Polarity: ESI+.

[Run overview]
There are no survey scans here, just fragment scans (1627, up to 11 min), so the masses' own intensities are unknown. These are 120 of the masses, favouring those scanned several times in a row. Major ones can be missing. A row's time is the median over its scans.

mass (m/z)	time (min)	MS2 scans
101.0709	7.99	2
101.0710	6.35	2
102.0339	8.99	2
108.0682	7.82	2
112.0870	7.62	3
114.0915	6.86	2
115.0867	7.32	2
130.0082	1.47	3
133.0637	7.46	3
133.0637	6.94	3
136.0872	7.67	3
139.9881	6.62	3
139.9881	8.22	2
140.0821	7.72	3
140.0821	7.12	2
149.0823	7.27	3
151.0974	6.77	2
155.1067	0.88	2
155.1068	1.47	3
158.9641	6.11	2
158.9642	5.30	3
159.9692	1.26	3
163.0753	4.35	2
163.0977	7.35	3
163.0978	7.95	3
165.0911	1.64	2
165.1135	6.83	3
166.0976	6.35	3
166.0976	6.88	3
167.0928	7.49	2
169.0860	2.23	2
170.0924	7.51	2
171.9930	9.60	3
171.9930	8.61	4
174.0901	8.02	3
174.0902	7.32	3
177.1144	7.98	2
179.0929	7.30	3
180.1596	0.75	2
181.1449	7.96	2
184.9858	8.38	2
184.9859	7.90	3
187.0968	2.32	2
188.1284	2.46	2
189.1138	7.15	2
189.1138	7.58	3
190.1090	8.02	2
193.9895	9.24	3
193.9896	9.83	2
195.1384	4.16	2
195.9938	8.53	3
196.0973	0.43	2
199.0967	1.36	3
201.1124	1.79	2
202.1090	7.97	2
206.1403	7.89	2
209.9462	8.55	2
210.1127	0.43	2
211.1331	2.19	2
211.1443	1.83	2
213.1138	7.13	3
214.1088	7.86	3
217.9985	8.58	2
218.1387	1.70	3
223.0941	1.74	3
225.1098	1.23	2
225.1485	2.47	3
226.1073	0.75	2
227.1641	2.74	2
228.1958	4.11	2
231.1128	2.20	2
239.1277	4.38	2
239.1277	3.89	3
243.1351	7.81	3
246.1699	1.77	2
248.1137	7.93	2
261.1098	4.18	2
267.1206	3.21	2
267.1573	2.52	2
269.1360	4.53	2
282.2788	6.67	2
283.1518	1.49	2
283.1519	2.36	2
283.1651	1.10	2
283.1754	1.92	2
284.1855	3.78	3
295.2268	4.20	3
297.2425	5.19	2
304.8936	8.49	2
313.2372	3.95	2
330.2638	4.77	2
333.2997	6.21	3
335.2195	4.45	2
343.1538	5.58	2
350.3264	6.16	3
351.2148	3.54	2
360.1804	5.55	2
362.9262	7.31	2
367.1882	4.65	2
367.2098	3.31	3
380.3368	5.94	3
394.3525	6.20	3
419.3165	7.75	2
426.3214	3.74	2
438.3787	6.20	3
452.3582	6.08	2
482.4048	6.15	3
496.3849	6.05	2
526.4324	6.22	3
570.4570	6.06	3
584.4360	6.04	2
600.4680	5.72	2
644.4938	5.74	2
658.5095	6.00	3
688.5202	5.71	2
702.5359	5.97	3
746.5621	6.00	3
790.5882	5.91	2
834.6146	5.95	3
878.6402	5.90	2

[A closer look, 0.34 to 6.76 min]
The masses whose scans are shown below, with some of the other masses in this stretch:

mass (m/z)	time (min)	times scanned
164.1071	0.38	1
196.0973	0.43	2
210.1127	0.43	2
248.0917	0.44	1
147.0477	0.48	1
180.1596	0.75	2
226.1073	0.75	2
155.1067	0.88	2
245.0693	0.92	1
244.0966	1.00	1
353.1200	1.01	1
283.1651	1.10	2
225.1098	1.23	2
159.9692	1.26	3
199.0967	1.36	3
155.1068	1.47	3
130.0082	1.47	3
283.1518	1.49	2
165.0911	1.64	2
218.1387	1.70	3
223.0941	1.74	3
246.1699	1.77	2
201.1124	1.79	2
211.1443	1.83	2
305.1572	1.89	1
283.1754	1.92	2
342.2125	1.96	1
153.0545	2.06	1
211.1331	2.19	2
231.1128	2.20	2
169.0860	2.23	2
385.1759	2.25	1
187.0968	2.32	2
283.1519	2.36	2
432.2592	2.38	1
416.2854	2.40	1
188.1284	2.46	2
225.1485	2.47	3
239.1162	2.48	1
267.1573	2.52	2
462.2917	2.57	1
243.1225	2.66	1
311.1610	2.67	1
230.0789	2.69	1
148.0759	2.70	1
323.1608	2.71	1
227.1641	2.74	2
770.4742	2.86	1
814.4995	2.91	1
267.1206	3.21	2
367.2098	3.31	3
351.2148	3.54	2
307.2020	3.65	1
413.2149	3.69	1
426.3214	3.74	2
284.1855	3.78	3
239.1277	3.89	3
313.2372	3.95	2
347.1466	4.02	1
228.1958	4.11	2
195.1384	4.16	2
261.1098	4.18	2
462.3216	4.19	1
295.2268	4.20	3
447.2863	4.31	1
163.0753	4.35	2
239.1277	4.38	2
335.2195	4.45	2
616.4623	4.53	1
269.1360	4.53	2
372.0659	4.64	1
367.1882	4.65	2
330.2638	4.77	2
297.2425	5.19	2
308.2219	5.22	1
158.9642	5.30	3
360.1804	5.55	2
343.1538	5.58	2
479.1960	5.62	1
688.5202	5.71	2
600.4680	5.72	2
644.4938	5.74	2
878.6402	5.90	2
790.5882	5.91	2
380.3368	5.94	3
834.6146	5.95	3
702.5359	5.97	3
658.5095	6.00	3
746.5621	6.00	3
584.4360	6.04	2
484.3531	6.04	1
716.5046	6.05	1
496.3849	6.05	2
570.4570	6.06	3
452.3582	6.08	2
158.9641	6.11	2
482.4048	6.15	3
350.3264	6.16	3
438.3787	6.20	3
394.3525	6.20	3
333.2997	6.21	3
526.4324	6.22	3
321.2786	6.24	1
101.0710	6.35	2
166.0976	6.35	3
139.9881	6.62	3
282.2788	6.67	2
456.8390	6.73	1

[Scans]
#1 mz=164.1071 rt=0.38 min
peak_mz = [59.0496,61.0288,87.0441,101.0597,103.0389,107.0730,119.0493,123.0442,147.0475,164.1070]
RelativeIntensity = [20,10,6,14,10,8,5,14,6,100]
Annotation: Ion C10H14NO+, likely [M+H]+ of C10H13NO; structure open.

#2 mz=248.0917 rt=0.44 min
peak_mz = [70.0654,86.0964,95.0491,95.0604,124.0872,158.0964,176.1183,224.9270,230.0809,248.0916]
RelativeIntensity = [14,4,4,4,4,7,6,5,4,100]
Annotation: Best ion formula, uncertain: C13H14NO4+. Confidence 0.59.
Fragment ions:
  248.0916 precursor
  230.0809 C13H12NO3+ (loss of H2O)
  158.0964 C11H12N+ (loss of C2H2O4)
  95.0491 C6H7O+ (loss of C7H7NO3)
  70.0654 C4H8N+ (loss of C9H6O4)
Structure candidates for C13H13NO4 [M+H]+, most likely first:
  O=C1c2cc3c(cc2OC2CCCN12)OCCO3, p=0.14
  not listed, p=0.86

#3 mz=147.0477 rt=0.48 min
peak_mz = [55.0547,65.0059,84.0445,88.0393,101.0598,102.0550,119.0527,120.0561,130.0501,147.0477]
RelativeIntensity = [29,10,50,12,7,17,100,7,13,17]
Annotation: Mass differences fit CO to 119.0527. By mass alone: 101.0598 C5H9O2+, 84.0445 C4H6NO+, 55.0547 C4H7+. Commonly read as 84.0445 (glutamate or glutamine fragment), though other structures fit.

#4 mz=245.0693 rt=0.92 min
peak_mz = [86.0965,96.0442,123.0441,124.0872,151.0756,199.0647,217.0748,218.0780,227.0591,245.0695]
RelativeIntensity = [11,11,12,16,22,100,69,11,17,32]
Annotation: Best ion formula, uncertain: C8H13N4O3S+. A better scan would help confirm this. Confidence 0.64.
Fragment ions:
  245.0695 precursor
  227.0591 C8H11N4O2S+ (loss of H2O)
  217.0748 C7H13N4O2S+ (loss of CO)
  199.0647 C7H11N4OS+ (loss of CH2O2)
  124.0872 C6H10N3+ (loss of C2H3NO3S)
  96.0442 C5H6NO+ (loss of C3H7N3O2S)
  86.0965 C5H12N+ (loss of C3HN3O3S)

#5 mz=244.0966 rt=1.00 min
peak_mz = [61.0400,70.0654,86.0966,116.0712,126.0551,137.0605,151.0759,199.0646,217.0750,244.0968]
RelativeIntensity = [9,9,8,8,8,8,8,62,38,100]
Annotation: Best ion formula, uncertain: C14H14NO3+. A better scan would help confirm this.

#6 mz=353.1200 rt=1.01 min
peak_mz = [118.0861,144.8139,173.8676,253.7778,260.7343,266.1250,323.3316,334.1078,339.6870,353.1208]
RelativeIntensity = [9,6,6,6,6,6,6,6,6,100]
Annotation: Best ion formula, uncertain: C15H22NaO8+. This ion alone may not settle the call.

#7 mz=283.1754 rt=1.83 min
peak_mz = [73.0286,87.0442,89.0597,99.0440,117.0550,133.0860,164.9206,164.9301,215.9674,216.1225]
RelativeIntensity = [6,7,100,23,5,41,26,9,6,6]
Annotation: [M+H]+ of C12H26O7, probably Hexaethylene glycol, OCCOCCOCCOCCOCCOCCO. Confidence 0.88. Class: Organooxygen compounds.
Fragment ions:
  133.0860 C6H13O3+ (loss of C6H14O4)
  117.0550 C5H9O3+
  99.0440 C5H7O2+
  89.0597 C4H9O2+ (loss of C8H18O5)
  87.0442 C4H7O2+
  73.0286 C3H5O2+
Structure candidates for C12H26O7 [M+H]+, most likely first:
  Hexaethylene glycol, OCCOCCOCCOCCOCCOCCO, p=0.88
  not listed, p=0.12

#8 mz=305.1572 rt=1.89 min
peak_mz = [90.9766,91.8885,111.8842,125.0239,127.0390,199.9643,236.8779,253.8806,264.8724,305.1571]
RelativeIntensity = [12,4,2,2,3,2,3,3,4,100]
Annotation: Comes out with scan 7, and together they fit one molecule, C12H26O7, as [M+H]+ there and [M+Na]+ here. So this ion is probably C12H26NaO7+.

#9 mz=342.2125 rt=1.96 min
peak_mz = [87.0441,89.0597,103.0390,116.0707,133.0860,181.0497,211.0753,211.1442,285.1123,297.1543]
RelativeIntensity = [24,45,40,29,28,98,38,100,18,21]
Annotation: Mass differences fit C2H7N to 297.1543. By mass alone: 133.0860 C6H13O3+, 116.0707 C5H10NO2+, 103.0390 C4H7O3+, 89.0597 C4H9O2+, 87.0441 C4H7O2+. Commonly read as 133.0860 (polyethylene glycol unit), 89.0597 (polyethylene glycol unit), though other structures fit.

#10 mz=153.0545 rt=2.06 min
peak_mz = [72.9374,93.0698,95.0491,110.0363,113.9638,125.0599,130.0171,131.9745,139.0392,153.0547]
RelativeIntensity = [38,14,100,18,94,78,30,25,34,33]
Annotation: Ion C8H9O3+, likely [M+H]+ of C8H8O3; structure open. Confidence 0.74.
Fragment ions:
  153.0547 precursor
  139.0392 C7H7O3+ (loss of CH2)
  125.0599 C7H9O2+ (loss of CO)
  110.0363 C6H6O2+•
  95.0491 C6H7O+ (loss of C2H2O2)
Structure candidates for C8H8O3 [M+H]+, most likely first:
  Vanillin, COc1cc(C=O)ccc1O, p=0.12
  Ortho-Vanillin, COc1cccc(C=O)c1O, p=0.12
  2-Hydroxy-5-methoxybenzaldehyde, COc1ccc(O)c(C=O)c1, p=0.11
  not listed, p=0.65

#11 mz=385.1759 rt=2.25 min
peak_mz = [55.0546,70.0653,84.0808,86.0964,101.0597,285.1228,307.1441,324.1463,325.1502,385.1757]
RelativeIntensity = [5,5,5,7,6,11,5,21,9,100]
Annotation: Best ion formula, uncertain: C21H25N2O5+. A better scan would help confirm this. Confidence 0.80.
Fragment ions:
  385.1757 precursor
  324.1463 C19H20N2O3+•
  307.1441 C19H19N2O2+ (loss of C2H6O3)
  285.1228 C16H17N2O3+ (loss of C5H8O2)
  101.0597 C5H9O2+
  86.0964 C5H12N+
  84.0808 C5H10N+
  70.0653 C4H8N+
  55.0546 C4H7+

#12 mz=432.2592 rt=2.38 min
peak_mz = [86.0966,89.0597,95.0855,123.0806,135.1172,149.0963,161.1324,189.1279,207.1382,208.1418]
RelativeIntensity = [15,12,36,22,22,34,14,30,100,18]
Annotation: Ion C21H38NO8+, likely [M+NH4]+ of C21H34O8; structure open. Confidence 0.90.
Fragment ions:
  207.1382 C13H19O2+
  189.1279 C13H17O+
  161.1324 C12H17+
  149.0963 C10H13O+
  135.1172 C10H15+
  123.0806 C8H11O+
  95.0855 C7H11+
  89.0597 C4H9O2+

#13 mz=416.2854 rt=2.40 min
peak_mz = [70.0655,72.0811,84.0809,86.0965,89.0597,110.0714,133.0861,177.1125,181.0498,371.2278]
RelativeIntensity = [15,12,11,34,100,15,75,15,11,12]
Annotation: Best ion formula, uncertain: C18H42NO9+. A better scan would help confirm this. Confidence 0.75.
Fragment ions:
  371.2278 C16H35O9+ (loss of C2H7N)
  181.0498 C9H9O4+
  177.1125 C8H17O4+
  133.0861 C6H13O3+
  89.0597 C4H9O2+

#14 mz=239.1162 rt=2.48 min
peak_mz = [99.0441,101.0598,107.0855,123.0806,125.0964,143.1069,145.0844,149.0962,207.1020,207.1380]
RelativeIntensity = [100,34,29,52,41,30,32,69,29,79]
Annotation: By mass alone: 149.0962 C10H13O+, 143.1069 C8H15O2+, 123.0806 C8H11O+, 107.0855 C8H11+, 101.0598 C5H9O2+.

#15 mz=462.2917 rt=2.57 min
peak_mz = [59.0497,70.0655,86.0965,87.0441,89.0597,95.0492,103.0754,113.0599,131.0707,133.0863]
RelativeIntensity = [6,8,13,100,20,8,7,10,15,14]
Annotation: Ion C19H44NO11+, likely [M+NH4]+ of C19H40O11; structure open. A better scan would help confirm this. Confidence 0.76.
Fragment ions:
  133.0863 C6H13O3+
  131.0707 C6H11O3+
  113.0599 C6H9O2+
  103.0754 C5H11O2+
  95.0492 C6H7O+
  89.0597 C4H9O2+
  87.0441 C4H7O2+
  59.0497 C3H7O+

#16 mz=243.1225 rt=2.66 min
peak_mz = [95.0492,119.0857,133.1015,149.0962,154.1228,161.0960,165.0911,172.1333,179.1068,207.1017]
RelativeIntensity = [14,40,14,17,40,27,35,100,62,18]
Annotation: Ion C12H19O5+, likely [M+H]+ of C12H18O5; structure open. Confidence 0.87.
Fragment ions:
  207.1017 C12H15O3+ (loss of 2 H2O)
  179.1068 C11H15O2+ (loss of CH2O2 + H2O)
  165.0911 C10H13O2+ (loss of C2H6O3)
  161.0960 C11H13O+
  149.0962 C10H13O+ (loss of C2H6O4)
  133.1015 C10H13+ (loss of C2H6O5)
  119.0857 C9H11+ (loss of C3H8O5)
  95.0492 C6H7O+ (loss of C6H12O4)

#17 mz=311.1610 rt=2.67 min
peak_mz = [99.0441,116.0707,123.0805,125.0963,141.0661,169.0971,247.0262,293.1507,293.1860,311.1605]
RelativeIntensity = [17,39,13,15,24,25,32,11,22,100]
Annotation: Best ion formula, uncertain: C15H23N2O5+. A better scan would help confirm this. Confidence 0.66.
Fragment ions:
  311.1605 precursor
  293.1507 C15H21N2O4+ (loss of H2O)
  169.0971 C8H13N2O2+ (loss of C7H10O3)
  141.0661 C6H9N2O2+ (loss of C9H14O3)
  125.0963 C8H13O+ (loss of C7H10N2O4)
  123.0805 C8H11O+ (loss of C7H12N2O4)
  116.0707 C5H10NO2+ (loss of C10H13NO3)
  99.0441 C5H7O2+

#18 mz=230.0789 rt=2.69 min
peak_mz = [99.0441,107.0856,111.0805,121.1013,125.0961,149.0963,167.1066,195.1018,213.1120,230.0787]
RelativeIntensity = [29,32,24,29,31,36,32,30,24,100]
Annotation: Ion C11H13NNaO3+, likely [M+Na]+ of C11H13NO3; structure open. This ion alone may not settle the call. Confidence 0.85.
Fragment ions:
  230.0787 precursor
  149.0963 C10H13O+ (loss of CNNaO2)
  125.0961 C8H13O+ (loss of C3NNaO2)
  121.1013 C9H13+ (loss of C2NNaO3)
  111.0805 C7H11O+ (loss of C4H2NNaO2)
  107.0856 C8H11+ (loss of C3H2NNaO3)
  99.0441 C5H7O2+ (loss of C6H6NNaO)

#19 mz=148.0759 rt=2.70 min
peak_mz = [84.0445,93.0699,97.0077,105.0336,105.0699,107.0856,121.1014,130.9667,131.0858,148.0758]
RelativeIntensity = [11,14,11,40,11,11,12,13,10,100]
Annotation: Best ion formula, uncertain: C9H10NO+.

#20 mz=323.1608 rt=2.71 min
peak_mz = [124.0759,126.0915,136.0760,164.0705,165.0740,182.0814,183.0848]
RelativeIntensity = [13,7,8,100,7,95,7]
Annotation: Best ion formula, uncertain: C16H23N2O5+. Confidence 0.51.
Fragment ions:
  182.0814 C9H12NO3+ (loss of C7H11NO2)
  164.0705 C9H10NO2+ (loss of C7H13NO3)
  136.0760 C8H10NO+ (loss of C8H13NO4)
  126.0915 C7H12NO+ (loss of C9H11NO4)
  124.0759 C7H10NO+ (loss of C9H13NO4)

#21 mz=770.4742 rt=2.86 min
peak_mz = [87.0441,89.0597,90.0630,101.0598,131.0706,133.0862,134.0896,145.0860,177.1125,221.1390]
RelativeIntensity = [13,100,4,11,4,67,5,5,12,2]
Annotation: Ion C33H72NO18+, likely [M+NH4]+ of C33H68O18; structure open. Confidence 0.88.
Fragment ions:
  177.1125 C8H17O4+
  145.0860 C7H13O3+
  133.0862 C6H13O3+
  131.0706 C6H11O3+
  101.0598 C5H9O2+
  89.0597 C4H9O2+
  87.0441 C4H7O2+
Structure candidates for C33H68O18 [M+NH4]+, most likely first:
  OCCOCCOCCOCCOCCOCC(COCCOCCOCCOCCOCCO)OCCOCCOCCOCCOCCO, p=0.13
  not listed, p=0.87

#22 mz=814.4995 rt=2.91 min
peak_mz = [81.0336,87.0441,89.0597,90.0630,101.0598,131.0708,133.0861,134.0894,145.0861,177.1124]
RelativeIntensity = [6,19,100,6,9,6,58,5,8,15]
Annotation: Ion C35H76NO19+, likely [M+NH4]+ of C35H72O19; structure open. Confidence 0.88.
Fragment ions:
  177.1124 C8H17O4+
  145.0861 C7H13O3+
  133.0861 C6H13O3+
  131.0708 C6H11O3+
  101.0598 C5H9O2+
  89.0597 C4H9O2+
  87.0441 C4H7O2+
  81.0336 C5H5O+
Structure candidates for C35H72O19 [M+NH4]+, most likely first:
  OCCOCCOCCOCCOCCOCCOCCOCCOCCOCCOCCOCCOCCOCCOCCOCCOCC(O)CO (in silico), p=0.08
  OCCOCCOCCOCCOCC(COCCOCCOCCO)(COCCOCCOCCOCCO)COCCOCCOCCOCCO, p=0.05
  not listed, p=0.87

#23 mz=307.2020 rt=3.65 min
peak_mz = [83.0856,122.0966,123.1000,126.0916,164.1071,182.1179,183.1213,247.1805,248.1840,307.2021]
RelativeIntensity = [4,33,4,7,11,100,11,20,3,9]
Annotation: Best ion formula, uncertain: C17H27N2O3+. Confidence 0.51.
Fragment ions:
  307.2021 precursor
  247.1805 C15H23N2O+ (loss of C2H4O2)
  182.1179 C10H16NO2+ (loss of C7H11NO)
  164.1071 C10H14NO+ (loss of C7H13NO2)
  126.0916 C7H12NO+ (loss of C10H15NO2)
  122.0966 C8H12N+ (loss of C9H15NO3)
  83.0856 C6H11+

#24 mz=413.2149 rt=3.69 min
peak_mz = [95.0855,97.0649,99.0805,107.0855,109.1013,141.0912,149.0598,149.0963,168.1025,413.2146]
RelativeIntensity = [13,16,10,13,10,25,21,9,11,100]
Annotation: Ion C19H34NaO8+, likely [M+Na]+ of C19H34O8; structure open. A better scan would help confirm this. Confidence 0.76.
Fragment ions:
  413.2146 precursor
  149.0963 C10H13O+
  149.0598 C9H9O2+
  141.0912 C8H13O2+
  109.1013 C8H13+
  107.0855 C8H11+
  99.0805 C6H11O+
  97.0649 C6H9O+
  95.0855 C7H11+

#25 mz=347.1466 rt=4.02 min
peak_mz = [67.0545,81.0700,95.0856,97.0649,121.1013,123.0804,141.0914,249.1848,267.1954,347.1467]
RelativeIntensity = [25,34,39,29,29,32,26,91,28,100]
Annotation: Best ion formula, uncertain: C17H24NaO6+. Confidence 0.51.
Fragment ions:
  347.1467 precursor
  141.0914 C8H13O2+
  123.0804 C8H11O+
  121.1013 C9H13+
  97.0649 C6H9O+
  95.0856 C7H11+
  81.0700 C6H9+
  67.0545 C5H7+

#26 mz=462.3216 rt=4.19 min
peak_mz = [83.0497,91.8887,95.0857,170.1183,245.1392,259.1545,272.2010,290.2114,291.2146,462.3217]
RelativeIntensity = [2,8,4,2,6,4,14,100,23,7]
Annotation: Best ion formula, uncertain: C27H44NO5+. Confidence 0.60.
Fragment ions:
  462.3217 precursor
  290.2114 C18H28NO2+ (loss of C9H16O3)
  272.2010 C18H26NO+ (loss of C9H18O4)
  245.1392 C12H21O5+

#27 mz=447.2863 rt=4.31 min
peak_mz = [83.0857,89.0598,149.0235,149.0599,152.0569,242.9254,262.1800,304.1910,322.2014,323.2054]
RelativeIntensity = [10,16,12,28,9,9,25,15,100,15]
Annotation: Best ion formula, uncertain: C25H39N2O5+. Confidence 0.51.
Fragment ions:
  322.2014 C18H28NO4+ (loss of C7H11NO)
  304.1910 C18H26NO3+ (loss of C7H13NO2)
  262.1800 C16H24NO2+ (loss of C9H15NO3)
  149.0599 C9H9O2+
  149.0235 C8H5O3+
  83.0857 C6H11+

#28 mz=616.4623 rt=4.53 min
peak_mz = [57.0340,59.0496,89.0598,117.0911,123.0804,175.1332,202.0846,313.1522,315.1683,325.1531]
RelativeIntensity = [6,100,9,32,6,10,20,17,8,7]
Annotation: [M+NH4]+ of C30H62O11; best candidate, uncertain: PPG (10), CC(O)COC(C)COC(C)COC(C)COC(C)COC(C)COC(C)COC(C)COC(C)COC(C)CO. Confidence 0.64. Class: Organooxygen compounds.
Fragment ions:
  175.1332 C9H19O3+
  123.0804 C8H11O+
  117.0911 C6H13O2+
  89.0598 C4H9O2+
  59.0496 C3H7O+
  57.0340 C3H5O+
Structure candidates for C30H62O11 [M+NH4]+, most likely first:
  PPG (10), CC(O)COC(C)COC(C)COC(C)COC(C)COC(C)COC(C)COC(C)COC(C)COC(C)CO, p=0.64
  CC(O)COC(C)COC(C)COC(C)COC(C)COCC(C)OCC(C)OCC(C)OCC(C)OCC(C)O, p=0.09
  not listed, p=0.27

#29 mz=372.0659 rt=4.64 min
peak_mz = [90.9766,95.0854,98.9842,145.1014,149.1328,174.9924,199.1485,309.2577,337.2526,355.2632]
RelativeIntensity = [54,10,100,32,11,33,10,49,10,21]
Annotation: Reads as inorganic or metal-containing ion. A better scan would help confirm this. Confidence 0.78.

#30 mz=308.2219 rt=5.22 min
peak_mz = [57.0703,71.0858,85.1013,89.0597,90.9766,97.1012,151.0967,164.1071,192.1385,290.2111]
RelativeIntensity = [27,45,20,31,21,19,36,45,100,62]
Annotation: Ion C18H30NO3+, likely [M+H]+ of C18H29NO3; structure open. Confidence 0.89.
Fragment ions:
  290.2111 C18H28NO2+ (loss of H2O)
  192.1385 C12H18NO+ (loss of C6H12O2)
  164.1071 C10H14NO+ (loss of C8H16O2)
  97.1012 C7H13+
  85.1013 C6H13+
  71.0858 C5H11+
  57.0703 C4H9+

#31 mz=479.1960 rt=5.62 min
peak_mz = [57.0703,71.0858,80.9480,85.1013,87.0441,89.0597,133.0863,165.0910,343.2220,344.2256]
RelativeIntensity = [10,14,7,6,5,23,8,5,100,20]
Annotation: By mass alone: 133.0863 C6H13O3+, 89.0597 C4H9O2+, 85.1013 C6H13+, 71.0858 C5H11+, 57.0703 C4H9+. Commonly read as 89.0597 (polyethylene glycol unit), though other structures fit.

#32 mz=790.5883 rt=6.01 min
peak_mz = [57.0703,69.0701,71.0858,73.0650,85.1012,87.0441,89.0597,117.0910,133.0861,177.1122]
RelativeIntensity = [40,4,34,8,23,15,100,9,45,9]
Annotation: Ion C39H84NO14+, likely [M+NH4]+ of C39H80O14; structure open. Confidence 0.90. Class: Organooxygen compounds.
Fragment ions:
  177.1122 C8H17O4+
  133.0861 C6H13O3+
  117.0910 C6H13O2+
  89.0597 C4H9O2+
  87.0441 C4H7O2+
  85.1012 C6H13+
  73.0650 C4H9O+
  71.0858 C5H11+
  69.0701 C5H9+
  57.0703 C4H9+
Structure candidates for C39H80O14 [M+NH4]+, most likely first:
  CCCCCCCCCCCCCOCCOCCOCCOCCOCCOCCOCCOCCOCCOCCOCCOCCOCCO, p=0.26
  CC(C)CCCCCCCCCCOCCOCCOCCOCCOCCOCCOCCOCCOCCOCCOCCOCCOCCO, p=0.05
  not listed, p=0.69

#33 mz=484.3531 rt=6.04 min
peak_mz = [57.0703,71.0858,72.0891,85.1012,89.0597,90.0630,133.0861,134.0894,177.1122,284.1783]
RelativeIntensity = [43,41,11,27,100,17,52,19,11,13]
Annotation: By mass alone: 133.0861 C6H13O3+, 89.0597 C4H9O2+, 85.1012 C6H13+, 71.0858 C5H11+, 57.0703 C4H9+. Commonly read as 133.0861 (polyethylene glycol unit), 89.0597 (polyethylene glycol unit), though other structures fit.

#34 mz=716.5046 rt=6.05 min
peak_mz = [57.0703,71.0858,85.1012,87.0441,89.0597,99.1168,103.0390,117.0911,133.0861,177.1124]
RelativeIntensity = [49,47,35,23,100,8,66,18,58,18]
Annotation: By mass alone: 133.0861 C6H13O3+, 117.0911 C6H13O2+, 103.0390 C4H7O3+, 99.1168 C7H15+, 89.0597 C4H9O2+, 87.0441 C4H7O2+, 85.1012 C6H13+, 71.0858 C5H11+, 57.0703 C4H9+. Commonly read as 133.0861 (polyethylene glycol unit), 89.0597 (polyethylene glycol unit), though other structures fit.

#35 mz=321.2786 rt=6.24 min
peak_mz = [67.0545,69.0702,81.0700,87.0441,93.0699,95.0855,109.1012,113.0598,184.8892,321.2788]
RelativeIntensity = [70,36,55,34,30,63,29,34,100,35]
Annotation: Composition C21H37O2+; not identified further. Confidence 1.00.
Fragment ions:
  321.2788 precursor
  113.0598 C6H9O2+
  109.1012 C8H13+
  95.0855 C7H11+
  93.0699 C7H9+
  87.0441 C4H7O2+
  81.0700 C6H9+
  69.0702 C5H9+
  67.0545 C5H7+

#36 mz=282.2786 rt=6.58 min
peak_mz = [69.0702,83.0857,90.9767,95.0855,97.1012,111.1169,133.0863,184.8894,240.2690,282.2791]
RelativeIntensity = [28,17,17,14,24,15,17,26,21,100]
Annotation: Composition C18H36NO+; not identified further.

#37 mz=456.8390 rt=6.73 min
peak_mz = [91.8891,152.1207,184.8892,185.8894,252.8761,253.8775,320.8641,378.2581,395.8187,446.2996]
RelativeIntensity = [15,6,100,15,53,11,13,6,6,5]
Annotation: Reads as inorganic or metal-containing ion. Confidence 0.80.

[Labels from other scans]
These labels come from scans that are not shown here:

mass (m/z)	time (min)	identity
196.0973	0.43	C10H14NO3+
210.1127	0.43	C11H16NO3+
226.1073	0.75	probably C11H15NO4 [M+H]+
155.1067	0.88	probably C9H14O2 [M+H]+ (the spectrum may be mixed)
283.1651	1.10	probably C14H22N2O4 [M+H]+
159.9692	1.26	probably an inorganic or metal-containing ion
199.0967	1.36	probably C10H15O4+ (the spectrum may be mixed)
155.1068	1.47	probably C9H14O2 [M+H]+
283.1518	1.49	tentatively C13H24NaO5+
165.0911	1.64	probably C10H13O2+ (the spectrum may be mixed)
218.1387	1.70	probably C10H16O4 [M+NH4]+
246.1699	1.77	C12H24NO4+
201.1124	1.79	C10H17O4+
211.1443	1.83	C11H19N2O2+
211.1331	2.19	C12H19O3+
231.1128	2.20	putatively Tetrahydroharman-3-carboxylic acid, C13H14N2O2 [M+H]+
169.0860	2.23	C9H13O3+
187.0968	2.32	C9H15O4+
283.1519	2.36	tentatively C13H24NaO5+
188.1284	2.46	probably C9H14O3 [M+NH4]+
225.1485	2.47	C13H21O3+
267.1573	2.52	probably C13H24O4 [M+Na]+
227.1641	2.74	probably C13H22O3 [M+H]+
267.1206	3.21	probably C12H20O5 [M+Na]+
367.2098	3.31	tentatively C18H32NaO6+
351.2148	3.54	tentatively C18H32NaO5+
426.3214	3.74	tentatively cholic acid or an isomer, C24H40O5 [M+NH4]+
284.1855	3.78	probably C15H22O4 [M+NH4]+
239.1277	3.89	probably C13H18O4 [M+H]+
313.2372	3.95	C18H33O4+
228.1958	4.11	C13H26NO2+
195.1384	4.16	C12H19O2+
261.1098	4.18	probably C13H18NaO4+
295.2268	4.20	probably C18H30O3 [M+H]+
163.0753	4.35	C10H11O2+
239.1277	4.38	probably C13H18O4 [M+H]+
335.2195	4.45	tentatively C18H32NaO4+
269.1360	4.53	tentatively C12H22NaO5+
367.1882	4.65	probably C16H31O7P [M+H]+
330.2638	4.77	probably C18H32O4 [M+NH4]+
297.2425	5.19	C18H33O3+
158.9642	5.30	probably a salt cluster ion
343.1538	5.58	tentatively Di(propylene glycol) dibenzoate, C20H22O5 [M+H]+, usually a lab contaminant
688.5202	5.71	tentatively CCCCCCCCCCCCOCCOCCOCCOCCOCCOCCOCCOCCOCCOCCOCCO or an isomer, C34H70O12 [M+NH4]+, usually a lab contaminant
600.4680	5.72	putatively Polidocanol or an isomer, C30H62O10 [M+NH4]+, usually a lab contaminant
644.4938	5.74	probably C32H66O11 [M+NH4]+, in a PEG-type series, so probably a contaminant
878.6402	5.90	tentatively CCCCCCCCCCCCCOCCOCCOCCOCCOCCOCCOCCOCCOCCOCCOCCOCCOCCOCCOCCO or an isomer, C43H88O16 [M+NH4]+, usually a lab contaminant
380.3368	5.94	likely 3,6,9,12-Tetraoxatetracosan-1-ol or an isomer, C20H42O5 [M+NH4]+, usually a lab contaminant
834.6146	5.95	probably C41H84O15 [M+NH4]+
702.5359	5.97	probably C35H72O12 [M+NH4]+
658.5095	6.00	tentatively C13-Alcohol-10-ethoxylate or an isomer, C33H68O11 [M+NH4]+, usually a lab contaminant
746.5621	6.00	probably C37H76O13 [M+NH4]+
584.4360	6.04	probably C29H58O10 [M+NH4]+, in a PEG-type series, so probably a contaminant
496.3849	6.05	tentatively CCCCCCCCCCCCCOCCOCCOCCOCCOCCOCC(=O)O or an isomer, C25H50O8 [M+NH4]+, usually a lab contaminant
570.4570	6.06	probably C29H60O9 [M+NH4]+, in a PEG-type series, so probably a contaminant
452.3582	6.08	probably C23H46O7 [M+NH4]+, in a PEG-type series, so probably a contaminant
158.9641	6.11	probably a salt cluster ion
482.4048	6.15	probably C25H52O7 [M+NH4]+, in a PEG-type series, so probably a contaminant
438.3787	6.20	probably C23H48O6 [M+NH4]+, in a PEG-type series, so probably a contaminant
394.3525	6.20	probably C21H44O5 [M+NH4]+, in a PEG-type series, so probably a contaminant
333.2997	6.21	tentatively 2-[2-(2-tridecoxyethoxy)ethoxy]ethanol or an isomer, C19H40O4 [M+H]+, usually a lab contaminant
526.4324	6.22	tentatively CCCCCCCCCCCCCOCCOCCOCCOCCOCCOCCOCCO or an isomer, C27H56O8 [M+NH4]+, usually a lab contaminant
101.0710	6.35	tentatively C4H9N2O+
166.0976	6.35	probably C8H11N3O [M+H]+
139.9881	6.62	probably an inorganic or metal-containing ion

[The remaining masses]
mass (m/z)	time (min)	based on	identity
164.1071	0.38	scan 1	probably C10H13NO [M+H]+
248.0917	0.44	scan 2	tentatively C13H14NO4+
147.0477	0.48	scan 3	unassigned
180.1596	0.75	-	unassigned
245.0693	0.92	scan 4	tentatively C8H13N4O3S+
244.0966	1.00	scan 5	tentatively C14H14NO3+
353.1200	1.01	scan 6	tentatively C15H22NaO8+
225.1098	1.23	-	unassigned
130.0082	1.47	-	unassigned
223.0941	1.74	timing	probably [M+Na]+ of the molecule that gives 218.1387 (C10H16O4)
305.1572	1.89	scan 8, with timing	probably [M+Na]+ of the molecule that gives 283.1754 (likely Hexaethylene glycol), usually a lab contaminant
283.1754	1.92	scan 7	likely Hexaethylene glycol, C12H26O7 [M+H]+, usually a lab contaminant
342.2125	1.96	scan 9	unassigned
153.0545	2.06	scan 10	probably C8H8O3 [M+H]+
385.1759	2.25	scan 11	tentatively C21H25N2O5+
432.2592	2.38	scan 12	probably C21H34O8 [M+NH4]+
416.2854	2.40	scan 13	tentatively C18H42NO9+
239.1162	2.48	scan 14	unassigned
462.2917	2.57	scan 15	probably C19H40O11 [M+NH4]+
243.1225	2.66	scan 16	probably C12H18O5 [M+H]+
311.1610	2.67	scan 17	tentatively C15H23N2O5+
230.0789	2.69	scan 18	probably C11H13NO3 [M+Na]+
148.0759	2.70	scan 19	tentatively C9H10NO+
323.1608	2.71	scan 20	tentatively C16H23N2O5+
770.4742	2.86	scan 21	probably C33H68O18 [M+NH4]+, in a PEG-type series, so probably a contaminant
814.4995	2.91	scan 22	probably C35H72O19 [M+NH4]+, in a PEG-type series, so probably a contaminant
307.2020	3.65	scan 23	tentatively C17H27N2O3+
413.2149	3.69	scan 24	probably C19H34O8 [M+Na]+
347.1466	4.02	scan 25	tentatively C17H24NaO6+
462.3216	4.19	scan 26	tentatively C27H44NO5+
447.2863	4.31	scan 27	tentatively C25H39N2O5+
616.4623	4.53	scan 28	tentatively PPG (10), C30H62O11 [M+NH4]+, usually a lab contaminant
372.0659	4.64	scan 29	probably an inorganic or metal-containing ion
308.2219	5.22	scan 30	probably C18H29NO3 [M+H]+
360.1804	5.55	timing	probably [M+NH4]+ of the molecule that gives 343.1538 (tentatively Di(propylene glycol) dibenzoate), usually a lab contaminant
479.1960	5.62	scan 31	unassigned
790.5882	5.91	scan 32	probably C39H80O14 [M+NH4]+
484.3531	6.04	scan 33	unassigned
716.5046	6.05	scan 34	unassigned
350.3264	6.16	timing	probably [M+NH4]+ of the molecule that gives 333.2997 (tentatively 2-[2-(2-tridecoxyethoxy)ethoxy]ethanol or an isomer), usually a lab contaminant
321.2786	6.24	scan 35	C21H37O2+
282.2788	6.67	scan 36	probably C18H36NO+
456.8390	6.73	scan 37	probably an inorganic or metal-containing ion

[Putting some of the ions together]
- At 1.70 min, 2 masses probably come from one molecule, C10H16O4: 218.1387 [M+NH4]+ and 223.0941 [M+Na]+.
- At 1.92 min, 2 masses probably come from one molecule, likely Hexaethylene glycol (C12H26O7), usually a lab contaminant: 283.1754 [M+H]+ and 305.1572 [M+Na]+.
- At 5.58 min, 2 masses probably come from one molecule, tentatively Di(propylene glycol) dibenzoate (C20H22O5), usually a lab contaminant: 343.1538 [M+H]+ and 360.1804 [M+NH4]+.
- At 6.21 min, 2 masses probably come from one molecule, tentatively 2-[2-(2-tridecoxyethoxy)ethoxy]ethanol or an isomer (C19H40O4), usually a lab contaminant: 333.2997 [M+H]+ and 350.3264 [M+NH4]+.